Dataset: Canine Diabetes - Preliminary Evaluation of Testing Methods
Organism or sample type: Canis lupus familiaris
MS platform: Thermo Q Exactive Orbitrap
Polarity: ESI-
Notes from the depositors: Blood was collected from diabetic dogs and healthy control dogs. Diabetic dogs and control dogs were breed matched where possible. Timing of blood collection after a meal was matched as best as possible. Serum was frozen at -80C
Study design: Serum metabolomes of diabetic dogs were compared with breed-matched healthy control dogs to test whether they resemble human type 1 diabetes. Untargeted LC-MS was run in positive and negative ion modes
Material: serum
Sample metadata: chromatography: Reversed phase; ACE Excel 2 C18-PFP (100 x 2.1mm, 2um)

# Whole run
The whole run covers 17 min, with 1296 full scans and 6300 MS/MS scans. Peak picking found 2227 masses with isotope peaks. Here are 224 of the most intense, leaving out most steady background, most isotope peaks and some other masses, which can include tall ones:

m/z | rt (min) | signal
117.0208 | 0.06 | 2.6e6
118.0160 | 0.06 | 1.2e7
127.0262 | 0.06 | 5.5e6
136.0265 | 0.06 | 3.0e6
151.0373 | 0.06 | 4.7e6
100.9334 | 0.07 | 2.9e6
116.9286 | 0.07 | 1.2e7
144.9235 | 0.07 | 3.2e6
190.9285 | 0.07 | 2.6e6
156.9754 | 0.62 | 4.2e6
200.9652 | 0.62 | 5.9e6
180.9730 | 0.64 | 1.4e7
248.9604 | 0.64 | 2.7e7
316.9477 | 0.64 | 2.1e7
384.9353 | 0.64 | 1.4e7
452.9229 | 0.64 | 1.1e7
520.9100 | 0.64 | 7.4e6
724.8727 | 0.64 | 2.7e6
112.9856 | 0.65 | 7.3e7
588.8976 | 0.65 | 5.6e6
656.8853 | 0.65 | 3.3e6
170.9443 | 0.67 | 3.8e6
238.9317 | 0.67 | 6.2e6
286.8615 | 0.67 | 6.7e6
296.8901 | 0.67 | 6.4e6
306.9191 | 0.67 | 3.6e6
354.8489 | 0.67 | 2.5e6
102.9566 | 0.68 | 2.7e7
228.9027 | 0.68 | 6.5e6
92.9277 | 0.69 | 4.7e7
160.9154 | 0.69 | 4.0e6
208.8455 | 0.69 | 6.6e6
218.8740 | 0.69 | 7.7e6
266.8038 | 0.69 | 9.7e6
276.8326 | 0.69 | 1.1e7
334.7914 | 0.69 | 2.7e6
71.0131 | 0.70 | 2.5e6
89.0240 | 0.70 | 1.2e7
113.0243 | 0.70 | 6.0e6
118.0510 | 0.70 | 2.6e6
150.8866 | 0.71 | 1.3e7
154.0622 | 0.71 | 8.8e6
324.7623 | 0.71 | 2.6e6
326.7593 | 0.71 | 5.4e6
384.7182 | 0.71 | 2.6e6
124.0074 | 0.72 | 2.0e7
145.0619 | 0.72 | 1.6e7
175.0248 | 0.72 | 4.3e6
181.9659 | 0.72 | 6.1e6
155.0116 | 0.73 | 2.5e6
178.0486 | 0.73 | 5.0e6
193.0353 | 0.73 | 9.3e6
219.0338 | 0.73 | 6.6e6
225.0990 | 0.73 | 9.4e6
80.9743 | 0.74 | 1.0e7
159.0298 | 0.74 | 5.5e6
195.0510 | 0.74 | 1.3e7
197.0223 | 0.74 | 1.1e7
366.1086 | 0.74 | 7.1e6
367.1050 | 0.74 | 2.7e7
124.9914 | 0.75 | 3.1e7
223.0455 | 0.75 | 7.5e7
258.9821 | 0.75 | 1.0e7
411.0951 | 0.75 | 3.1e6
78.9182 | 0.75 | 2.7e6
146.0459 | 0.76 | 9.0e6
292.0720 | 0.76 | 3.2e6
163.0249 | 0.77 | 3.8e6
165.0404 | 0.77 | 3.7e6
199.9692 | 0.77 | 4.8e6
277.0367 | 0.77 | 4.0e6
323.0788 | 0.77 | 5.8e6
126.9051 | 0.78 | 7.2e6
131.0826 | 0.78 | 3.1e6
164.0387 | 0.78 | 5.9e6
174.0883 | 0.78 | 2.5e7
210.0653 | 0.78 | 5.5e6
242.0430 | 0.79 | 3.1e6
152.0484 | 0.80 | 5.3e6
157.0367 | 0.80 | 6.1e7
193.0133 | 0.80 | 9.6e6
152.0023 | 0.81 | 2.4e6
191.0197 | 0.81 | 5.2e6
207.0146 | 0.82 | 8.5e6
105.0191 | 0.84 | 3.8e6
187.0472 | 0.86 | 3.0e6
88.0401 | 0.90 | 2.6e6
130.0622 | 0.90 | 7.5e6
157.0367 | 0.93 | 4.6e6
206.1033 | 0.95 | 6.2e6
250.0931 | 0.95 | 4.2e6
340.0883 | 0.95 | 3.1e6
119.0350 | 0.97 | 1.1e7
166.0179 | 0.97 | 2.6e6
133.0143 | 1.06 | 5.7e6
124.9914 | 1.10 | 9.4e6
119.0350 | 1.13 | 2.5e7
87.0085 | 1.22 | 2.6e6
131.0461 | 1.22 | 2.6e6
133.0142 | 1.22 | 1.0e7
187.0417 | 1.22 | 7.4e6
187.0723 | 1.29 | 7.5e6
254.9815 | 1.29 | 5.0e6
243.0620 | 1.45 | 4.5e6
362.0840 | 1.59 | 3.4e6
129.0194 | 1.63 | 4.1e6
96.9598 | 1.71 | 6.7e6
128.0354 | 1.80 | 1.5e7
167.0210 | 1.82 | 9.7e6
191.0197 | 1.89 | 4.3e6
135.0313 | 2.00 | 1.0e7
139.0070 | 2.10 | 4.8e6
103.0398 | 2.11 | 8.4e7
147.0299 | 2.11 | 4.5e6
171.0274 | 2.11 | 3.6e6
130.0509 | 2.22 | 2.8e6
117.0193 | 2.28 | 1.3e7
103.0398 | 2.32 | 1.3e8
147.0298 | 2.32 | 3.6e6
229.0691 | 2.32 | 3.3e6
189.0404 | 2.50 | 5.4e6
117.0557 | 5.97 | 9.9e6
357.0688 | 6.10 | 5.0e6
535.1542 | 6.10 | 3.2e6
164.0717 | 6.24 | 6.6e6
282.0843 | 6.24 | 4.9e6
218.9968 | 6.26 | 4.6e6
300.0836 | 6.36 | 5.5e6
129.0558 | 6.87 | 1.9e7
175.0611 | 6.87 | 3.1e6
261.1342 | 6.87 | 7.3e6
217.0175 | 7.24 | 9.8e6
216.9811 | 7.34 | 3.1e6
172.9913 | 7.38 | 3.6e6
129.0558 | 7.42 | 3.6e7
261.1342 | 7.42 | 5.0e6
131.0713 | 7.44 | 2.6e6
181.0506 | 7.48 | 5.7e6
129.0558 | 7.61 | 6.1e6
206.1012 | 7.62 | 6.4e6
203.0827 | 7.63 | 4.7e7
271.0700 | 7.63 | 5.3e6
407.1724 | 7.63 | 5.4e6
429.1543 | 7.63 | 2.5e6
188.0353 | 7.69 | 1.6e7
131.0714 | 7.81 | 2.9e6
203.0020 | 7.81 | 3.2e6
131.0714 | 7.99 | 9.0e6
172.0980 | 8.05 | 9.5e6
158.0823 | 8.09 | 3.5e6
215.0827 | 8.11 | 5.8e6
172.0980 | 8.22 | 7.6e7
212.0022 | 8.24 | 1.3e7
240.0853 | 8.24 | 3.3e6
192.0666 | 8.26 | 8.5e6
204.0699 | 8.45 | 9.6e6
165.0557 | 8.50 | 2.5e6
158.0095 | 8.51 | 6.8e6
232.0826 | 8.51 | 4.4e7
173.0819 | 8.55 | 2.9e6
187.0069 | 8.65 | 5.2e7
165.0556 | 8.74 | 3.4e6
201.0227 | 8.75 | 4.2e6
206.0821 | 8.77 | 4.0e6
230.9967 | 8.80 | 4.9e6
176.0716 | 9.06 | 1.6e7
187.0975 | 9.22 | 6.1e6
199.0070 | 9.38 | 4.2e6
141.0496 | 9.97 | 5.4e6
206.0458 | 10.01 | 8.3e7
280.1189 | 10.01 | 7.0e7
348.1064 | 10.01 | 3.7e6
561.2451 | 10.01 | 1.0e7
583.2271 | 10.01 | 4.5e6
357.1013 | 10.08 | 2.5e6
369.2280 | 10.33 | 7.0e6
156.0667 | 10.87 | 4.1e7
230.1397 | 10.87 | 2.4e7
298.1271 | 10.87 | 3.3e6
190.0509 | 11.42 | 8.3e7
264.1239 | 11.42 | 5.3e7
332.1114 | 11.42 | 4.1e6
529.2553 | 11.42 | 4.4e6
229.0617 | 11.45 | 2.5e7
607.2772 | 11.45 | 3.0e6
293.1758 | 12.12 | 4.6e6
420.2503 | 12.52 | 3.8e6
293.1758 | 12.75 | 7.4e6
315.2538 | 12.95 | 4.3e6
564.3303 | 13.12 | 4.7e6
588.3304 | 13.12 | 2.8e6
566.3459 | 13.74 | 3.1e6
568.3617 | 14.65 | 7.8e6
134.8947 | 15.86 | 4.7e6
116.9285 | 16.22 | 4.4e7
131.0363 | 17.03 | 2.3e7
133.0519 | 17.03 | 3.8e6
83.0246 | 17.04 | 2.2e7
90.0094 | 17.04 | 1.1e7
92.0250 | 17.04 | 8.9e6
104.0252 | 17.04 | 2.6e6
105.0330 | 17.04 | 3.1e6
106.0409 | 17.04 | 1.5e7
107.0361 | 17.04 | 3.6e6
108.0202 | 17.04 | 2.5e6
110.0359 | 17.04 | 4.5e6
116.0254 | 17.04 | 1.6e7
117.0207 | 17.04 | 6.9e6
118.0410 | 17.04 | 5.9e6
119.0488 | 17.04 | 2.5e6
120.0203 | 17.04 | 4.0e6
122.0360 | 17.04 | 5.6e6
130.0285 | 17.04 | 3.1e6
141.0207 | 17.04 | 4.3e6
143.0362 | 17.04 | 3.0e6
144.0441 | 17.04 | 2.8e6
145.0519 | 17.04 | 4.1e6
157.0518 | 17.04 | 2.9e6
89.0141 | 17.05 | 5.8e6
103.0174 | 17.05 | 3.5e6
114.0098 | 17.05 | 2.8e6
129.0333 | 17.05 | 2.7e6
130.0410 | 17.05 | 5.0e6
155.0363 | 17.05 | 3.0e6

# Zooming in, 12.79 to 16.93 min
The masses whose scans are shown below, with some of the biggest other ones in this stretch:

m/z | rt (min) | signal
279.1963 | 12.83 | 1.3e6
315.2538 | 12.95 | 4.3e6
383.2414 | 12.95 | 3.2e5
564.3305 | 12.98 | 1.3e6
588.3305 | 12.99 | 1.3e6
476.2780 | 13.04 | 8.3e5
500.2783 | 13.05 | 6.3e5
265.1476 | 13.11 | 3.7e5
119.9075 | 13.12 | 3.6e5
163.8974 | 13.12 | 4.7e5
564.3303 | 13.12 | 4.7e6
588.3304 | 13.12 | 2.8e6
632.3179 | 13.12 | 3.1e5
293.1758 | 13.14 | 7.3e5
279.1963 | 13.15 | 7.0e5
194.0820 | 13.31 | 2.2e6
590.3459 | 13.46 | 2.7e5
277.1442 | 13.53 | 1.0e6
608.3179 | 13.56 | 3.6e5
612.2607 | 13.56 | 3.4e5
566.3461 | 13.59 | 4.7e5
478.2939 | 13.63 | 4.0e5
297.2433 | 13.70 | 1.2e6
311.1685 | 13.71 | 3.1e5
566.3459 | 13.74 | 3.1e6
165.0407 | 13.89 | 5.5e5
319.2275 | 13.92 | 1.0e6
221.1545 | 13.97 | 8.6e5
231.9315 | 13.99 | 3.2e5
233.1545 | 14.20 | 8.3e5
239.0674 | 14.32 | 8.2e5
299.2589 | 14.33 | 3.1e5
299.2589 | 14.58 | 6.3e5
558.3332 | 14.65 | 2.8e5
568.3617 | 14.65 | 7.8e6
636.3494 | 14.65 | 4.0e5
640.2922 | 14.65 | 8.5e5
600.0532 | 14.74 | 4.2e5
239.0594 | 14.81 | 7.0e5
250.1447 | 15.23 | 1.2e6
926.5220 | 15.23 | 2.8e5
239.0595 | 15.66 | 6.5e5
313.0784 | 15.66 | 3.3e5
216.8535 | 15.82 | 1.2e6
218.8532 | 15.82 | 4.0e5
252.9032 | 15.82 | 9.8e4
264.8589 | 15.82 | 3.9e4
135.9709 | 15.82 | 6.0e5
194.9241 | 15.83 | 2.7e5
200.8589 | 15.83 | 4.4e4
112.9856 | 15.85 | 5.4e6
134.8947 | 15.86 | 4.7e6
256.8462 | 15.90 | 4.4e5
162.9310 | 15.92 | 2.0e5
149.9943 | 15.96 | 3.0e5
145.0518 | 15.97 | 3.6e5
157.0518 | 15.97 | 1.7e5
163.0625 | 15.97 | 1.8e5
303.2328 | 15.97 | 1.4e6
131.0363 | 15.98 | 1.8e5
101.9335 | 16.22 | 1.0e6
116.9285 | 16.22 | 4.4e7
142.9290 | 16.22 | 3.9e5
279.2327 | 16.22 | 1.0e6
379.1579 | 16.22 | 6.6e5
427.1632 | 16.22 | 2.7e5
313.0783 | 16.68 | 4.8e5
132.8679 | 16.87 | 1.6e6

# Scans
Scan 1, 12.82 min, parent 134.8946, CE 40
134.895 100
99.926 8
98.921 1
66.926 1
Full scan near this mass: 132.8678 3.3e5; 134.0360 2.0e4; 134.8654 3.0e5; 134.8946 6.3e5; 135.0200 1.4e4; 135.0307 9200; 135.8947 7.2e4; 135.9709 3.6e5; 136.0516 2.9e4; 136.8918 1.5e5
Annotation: Likely inorganic or metal-containing ion. This scan alone may not settle the call.

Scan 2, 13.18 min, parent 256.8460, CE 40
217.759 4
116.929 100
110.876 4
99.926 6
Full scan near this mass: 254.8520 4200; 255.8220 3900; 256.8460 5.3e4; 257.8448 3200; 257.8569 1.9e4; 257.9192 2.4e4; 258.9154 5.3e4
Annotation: Likely inorganic or metal-containing ion.

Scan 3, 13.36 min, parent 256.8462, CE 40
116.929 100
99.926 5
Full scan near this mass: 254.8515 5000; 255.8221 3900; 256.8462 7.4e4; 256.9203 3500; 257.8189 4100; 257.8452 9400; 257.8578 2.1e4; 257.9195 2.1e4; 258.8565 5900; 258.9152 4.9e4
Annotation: Likely inorganic or metal-containing ion.

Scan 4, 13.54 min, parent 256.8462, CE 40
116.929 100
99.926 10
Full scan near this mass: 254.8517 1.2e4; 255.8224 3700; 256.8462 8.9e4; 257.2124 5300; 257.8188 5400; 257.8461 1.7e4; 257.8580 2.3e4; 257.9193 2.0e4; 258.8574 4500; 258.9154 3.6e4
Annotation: Likely inorganic or metal-containing ion.

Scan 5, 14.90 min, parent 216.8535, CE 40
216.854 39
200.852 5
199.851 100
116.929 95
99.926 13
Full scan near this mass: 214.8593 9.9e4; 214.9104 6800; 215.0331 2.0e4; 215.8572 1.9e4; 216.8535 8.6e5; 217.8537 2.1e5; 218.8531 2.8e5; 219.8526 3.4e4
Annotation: Likely inorganic or metal-containing ion.

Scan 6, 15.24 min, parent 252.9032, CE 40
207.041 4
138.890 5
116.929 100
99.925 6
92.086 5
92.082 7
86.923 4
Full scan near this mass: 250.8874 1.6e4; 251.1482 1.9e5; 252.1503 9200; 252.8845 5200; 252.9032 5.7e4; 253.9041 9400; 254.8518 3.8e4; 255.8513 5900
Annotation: Likely inorganic or metal-containing ion.

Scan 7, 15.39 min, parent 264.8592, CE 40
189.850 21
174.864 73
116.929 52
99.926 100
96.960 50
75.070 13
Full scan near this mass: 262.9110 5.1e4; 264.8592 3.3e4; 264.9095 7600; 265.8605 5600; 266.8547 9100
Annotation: Likely inorganic or metal-containing ion.

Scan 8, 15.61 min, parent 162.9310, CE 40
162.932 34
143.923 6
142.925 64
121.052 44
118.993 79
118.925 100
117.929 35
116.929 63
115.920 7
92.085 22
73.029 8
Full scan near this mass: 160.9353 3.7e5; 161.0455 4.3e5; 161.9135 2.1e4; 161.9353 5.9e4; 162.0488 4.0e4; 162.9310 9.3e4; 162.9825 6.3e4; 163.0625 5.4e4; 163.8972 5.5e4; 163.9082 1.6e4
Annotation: Likely inorganic or metal-containing ion. The spectrum may be mixed.

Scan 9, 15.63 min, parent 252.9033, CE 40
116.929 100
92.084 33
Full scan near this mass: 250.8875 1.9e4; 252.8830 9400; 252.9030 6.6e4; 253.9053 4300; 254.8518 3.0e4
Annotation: Likely inorganic or metal-containing ion.

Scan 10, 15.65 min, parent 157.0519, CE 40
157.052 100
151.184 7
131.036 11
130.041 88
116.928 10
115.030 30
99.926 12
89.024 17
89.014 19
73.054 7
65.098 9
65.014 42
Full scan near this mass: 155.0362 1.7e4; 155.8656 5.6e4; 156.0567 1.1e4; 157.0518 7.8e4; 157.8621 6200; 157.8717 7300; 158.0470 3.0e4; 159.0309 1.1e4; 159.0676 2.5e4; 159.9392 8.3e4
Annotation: C8H5N4-; most likely C8H6N4 as [M-H]-. No structure assigned.
Fragment ions:
65.014 C3HN2- (C5H4N2 lost)
130.041 C7H4N3- (HCN lost)
157.052 C8H5N4- (precursor)

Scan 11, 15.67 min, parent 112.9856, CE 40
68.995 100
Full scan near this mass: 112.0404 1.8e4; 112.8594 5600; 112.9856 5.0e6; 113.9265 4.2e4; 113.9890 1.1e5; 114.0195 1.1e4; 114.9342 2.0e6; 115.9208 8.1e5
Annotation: Likely Trifluoroacetic acid, O=C(O)C(F)(F)F (C2HF3O2, [M-H]-).
Fragment ions:
68.995 CF3- (CO2 lost)
Possible structures for C2HF3O2 [M-H]- (probability):
Trifluoroacetic acid, O=C(O)C(F)(F)F, p=0.81
not listed, p=0.19

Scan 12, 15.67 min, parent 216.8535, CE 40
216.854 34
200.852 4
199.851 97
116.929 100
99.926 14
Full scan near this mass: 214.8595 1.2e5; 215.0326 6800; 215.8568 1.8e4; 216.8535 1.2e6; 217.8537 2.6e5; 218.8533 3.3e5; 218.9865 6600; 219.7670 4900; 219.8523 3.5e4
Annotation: Likely inorganic or metal-containing ion.

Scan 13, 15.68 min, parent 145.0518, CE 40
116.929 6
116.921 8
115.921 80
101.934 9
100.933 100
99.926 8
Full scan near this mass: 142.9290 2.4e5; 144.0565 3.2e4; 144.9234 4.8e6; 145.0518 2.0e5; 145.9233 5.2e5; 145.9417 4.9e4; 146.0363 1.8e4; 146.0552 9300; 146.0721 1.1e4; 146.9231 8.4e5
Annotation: Likely inorganic or metal-containing ion. The spectrum may be mixed.

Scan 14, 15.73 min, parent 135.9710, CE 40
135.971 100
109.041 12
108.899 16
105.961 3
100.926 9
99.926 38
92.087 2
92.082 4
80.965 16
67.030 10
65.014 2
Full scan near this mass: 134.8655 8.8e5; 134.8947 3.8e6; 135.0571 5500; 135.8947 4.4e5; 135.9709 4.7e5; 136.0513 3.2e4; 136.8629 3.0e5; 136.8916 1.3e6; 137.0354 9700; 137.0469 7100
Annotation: C2H2NO4S-; most likely C2H3NO4S as [M-H]-. No structure assigned. The spectrum may be mixed.

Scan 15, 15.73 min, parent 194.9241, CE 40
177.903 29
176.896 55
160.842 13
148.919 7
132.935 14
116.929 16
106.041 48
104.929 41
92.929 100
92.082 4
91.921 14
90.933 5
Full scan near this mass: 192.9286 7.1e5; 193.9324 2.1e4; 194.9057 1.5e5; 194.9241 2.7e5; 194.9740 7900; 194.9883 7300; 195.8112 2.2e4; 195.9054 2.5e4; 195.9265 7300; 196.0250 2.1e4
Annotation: Likely inorganic or metal-containing ion.

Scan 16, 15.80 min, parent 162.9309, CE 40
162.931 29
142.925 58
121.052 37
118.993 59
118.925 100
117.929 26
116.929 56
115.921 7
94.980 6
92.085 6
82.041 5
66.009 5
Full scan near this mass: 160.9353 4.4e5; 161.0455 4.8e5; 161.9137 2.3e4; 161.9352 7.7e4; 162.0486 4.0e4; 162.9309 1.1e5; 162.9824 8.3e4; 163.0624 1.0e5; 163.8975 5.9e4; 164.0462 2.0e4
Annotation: Likely inorganic or metal-containing ion. The spectrum may be mixed.

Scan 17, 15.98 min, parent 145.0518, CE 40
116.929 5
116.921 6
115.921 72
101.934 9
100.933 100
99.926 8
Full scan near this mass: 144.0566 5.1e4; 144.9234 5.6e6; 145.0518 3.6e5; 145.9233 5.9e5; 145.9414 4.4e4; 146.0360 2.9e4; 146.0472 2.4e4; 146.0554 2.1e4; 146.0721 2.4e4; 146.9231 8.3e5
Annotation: Likely inorganic or metal-containing ion. The spectrum may be mixed.

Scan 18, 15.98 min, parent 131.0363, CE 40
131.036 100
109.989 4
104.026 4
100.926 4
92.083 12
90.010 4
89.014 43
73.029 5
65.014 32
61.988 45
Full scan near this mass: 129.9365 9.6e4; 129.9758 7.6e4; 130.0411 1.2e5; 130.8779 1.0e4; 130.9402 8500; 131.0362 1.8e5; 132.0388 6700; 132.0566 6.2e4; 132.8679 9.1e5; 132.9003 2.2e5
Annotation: Tentative composition C6H3N4-. May be an in-source fragment.
Fragment ions:
65.014 C3HN2- (C3H2N2 lost)
90.010 C4N3- (C2H3N lost)
131.036 C6H3N4- (precursor)

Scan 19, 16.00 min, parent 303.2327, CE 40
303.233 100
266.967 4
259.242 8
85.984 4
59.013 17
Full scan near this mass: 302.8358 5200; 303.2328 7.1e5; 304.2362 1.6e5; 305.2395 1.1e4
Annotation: Composition C20H31O2-; not identified further. May be an in-source fragment.
Fragment ions:
59.013 C2H3O2-
259.242 C19H31- (CO2 lost)
303.233 C20H31O2- (precursor)

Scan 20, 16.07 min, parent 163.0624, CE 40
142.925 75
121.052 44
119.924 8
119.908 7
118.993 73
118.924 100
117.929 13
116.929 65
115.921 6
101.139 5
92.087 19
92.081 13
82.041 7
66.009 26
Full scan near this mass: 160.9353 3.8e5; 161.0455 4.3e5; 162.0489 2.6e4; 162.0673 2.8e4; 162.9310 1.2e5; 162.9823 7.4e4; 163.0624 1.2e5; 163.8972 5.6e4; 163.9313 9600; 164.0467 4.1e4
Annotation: Tentative composition C7H7N4O-. The call may need more than this one scan. Some main peaks are unassigned, so the spectrum may be mixed. The spectrum may be mixed.

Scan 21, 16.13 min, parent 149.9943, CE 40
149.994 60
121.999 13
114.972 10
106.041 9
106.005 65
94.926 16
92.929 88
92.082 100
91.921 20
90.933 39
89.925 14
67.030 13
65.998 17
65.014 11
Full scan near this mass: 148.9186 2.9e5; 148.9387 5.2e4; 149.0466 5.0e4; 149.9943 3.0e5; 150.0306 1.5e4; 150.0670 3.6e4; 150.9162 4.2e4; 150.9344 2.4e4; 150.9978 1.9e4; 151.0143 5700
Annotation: Likely inorganic or metal-containing ion. This scan alone may not settle the call.

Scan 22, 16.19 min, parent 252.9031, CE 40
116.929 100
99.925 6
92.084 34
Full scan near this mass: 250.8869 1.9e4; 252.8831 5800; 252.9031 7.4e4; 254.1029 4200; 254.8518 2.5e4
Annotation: Likely inorganic or metal-containing ion.

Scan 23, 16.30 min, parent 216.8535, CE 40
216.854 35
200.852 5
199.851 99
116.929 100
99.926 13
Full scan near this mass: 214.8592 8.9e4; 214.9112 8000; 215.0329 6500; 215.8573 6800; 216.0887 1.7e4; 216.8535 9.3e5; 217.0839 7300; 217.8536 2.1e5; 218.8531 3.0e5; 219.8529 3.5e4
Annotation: Likely inorganic or metal-containing ion.

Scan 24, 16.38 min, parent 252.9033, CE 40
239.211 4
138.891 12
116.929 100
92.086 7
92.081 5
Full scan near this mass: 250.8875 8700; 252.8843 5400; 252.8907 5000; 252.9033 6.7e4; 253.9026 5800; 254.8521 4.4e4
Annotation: Likely inorganic or metal-containing ion.

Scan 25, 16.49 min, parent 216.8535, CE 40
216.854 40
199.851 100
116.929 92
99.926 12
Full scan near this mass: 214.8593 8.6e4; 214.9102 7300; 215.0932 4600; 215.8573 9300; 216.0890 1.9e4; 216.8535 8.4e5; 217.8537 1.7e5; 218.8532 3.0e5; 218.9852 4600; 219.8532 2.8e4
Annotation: Likely inorganic or metal-containing ion.

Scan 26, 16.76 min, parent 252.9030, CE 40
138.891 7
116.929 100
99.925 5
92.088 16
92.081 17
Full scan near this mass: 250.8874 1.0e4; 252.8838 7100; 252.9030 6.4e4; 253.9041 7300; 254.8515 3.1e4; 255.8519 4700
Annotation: Likely inorganic or metal-containing ion.

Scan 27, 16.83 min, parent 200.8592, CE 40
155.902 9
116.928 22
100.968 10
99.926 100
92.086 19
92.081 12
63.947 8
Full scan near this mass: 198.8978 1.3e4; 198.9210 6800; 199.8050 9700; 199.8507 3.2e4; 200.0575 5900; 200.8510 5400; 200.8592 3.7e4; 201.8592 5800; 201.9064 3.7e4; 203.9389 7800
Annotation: Likely inorganic or metal-containing ion.

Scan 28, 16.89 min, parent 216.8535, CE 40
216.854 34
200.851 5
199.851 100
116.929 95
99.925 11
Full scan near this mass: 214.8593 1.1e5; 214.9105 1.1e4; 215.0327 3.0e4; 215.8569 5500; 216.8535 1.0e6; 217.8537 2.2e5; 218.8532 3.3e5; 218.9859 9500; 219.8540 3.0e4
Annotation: Likely inorganic or metal-containing ion.

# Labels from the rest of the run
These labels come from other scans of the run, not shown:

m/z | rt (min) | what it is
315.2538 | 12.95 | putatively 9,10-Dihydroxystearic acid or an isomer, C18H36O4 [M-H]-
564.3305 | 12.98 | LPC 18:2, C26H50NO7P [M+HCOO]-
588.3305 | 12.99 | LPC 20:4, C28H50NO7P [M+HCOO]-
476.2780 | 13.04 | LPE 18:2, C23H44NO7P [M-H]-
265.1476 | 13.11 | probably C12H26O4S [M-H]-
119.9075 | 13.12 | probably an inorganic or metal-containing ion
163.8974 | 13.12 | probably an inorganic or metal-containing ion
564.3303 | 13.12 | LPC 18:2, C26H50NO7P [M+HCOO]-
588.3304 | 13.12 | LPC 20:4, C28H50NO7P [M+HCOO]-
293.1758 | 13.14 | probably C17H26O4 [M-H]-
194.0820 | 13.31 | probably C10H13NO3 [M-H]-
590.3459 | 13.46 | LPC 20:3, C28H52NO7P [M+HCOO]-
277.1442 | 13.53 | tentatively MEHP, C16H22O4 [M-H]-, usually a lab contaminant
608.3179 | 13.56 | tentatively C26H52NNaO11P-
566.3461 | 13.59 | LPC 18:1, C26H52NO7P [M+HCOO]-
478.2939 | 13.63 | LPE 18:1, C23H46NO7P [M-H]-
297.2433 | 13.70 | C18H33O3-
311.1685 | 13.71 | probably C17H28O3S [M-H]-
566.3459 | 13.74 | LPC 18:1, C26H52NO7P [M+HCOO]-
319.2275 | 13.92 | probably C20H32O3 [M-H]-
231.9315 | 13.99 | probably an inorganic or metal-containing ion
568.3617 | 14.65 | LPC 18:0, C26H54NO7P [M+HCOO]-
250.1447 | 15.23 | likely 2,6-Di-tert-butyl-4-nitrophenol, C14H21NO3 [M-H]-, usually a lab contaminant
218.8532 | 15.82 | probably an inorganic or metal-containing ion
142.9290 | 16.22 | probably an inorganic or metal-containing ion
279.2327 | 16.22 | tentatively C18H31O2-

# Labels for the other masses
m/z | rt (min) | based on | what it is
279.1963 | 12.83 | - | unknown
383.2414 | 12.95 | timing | probably [M-H+HCOONa]- of the molecule that gives 315.2538 (putatively 9,10-Dihydroxystearic acid or an isomer)
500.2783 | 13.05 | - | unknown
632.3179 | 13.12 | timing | probably [M+HCOO+HCOONa]- of the molecule that gives 564.3303 (LPC 18:2)
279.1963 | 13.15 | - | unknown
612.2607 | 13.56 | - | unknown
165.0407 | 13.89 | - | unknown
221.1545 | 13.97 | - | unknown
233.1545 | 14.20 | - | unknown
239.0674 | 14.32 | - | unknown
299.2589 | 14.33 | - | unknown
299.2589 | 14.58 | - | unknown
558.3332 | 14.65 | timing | probably [M+Cl]- of the molecule that gives 568.3617 (LPC 18:0)
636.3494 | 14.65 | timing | probably [M+HCOO+HCOONa]- of the molecule that gives 568.3617 (LPC 18:0)
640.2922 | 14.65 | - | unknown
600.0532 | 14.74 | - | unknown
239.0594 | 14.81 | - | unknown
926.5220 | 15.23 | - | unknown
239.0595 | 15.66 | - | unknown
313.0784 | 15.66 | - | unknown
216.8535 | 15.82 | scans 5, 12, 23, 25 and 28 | probably an inorganic or metal-containing ion
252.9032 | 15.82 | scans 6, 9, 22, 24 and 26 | probably an inorganic or metal-containing ion
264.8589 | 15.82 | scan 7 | probably an inorganic or metal-containing ion
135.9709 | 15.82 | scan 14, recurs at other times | probably C2H3NO4S [M-H]- (the spectrum may be mixed) (perhaps background, or a peak's tail)
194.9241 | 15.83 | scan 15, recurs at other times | probably an inorganic or metal-containing ion (perhaps background, or a peak's tail)
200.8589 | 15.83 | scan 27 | probably an inorganic or metal-containing ion
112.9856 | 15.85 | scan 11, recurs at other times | likely Trifluoroacetic acid, C2HF3O2 [M-H]-, usually a lab contaminant (perhaps background, or a peak's tail)
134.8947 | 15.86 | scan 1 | probably an inorganic or metal-containing ion
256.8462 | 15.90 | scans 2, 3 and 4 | probably an inorganic or metal-containing ion
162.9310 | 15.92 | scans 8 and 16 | probably an inorganic or metal-containing ion
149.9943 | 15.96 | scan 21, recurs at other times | probably an inorganic or metal-containing ion (perhaps background, or a peak's tail)
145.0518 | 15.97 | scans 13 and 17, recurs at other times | probably an inorganic or metal-containing ion (perhaps background, or a peak's tail)
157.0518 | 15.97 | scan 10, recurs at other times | probably C8H6N4 [M-H]- (perhaps background, or a peak's tail)
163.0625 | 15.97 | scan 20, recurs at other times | tentatively C7H7N4O- (the spectrum may be mixed) (perhaps background, or a peak's tail)
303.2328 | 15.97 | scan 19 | C20H31O2-
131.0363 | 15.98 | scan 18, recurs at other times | tentatively C6H3N4- (perhaps background, or a peak's tail)
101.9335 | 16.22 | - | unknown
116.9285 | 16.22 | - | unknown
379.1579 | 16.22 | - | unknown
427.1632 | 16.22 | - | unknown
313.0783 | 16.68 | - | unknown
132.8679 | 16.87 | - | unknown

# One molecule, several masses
- At 12.95 min, 2 masses probably come from one molecule, putatively 9,10-Dihydroxystearic acid or an isomer (C18H36O4): 315.2538 [M-H]- and 383.2414 [M-H+HCOONa]-.
- At 13.12 min, 2 masses probably come from one molecule, LPC 18:2 (C26H50NO7P): 564.3303 [M+HCOO]- and 632.3179 [M+HCOO+HCOONa]-.
- At 14.65 min, 3 masses probably come from one molecule, LPC 18:0 (C26H54NO7P): 568.3617 [M+HCOO]-, 558.3332 [M+Cl]- and 636.3494 [M+HCOO+HCOONa]-.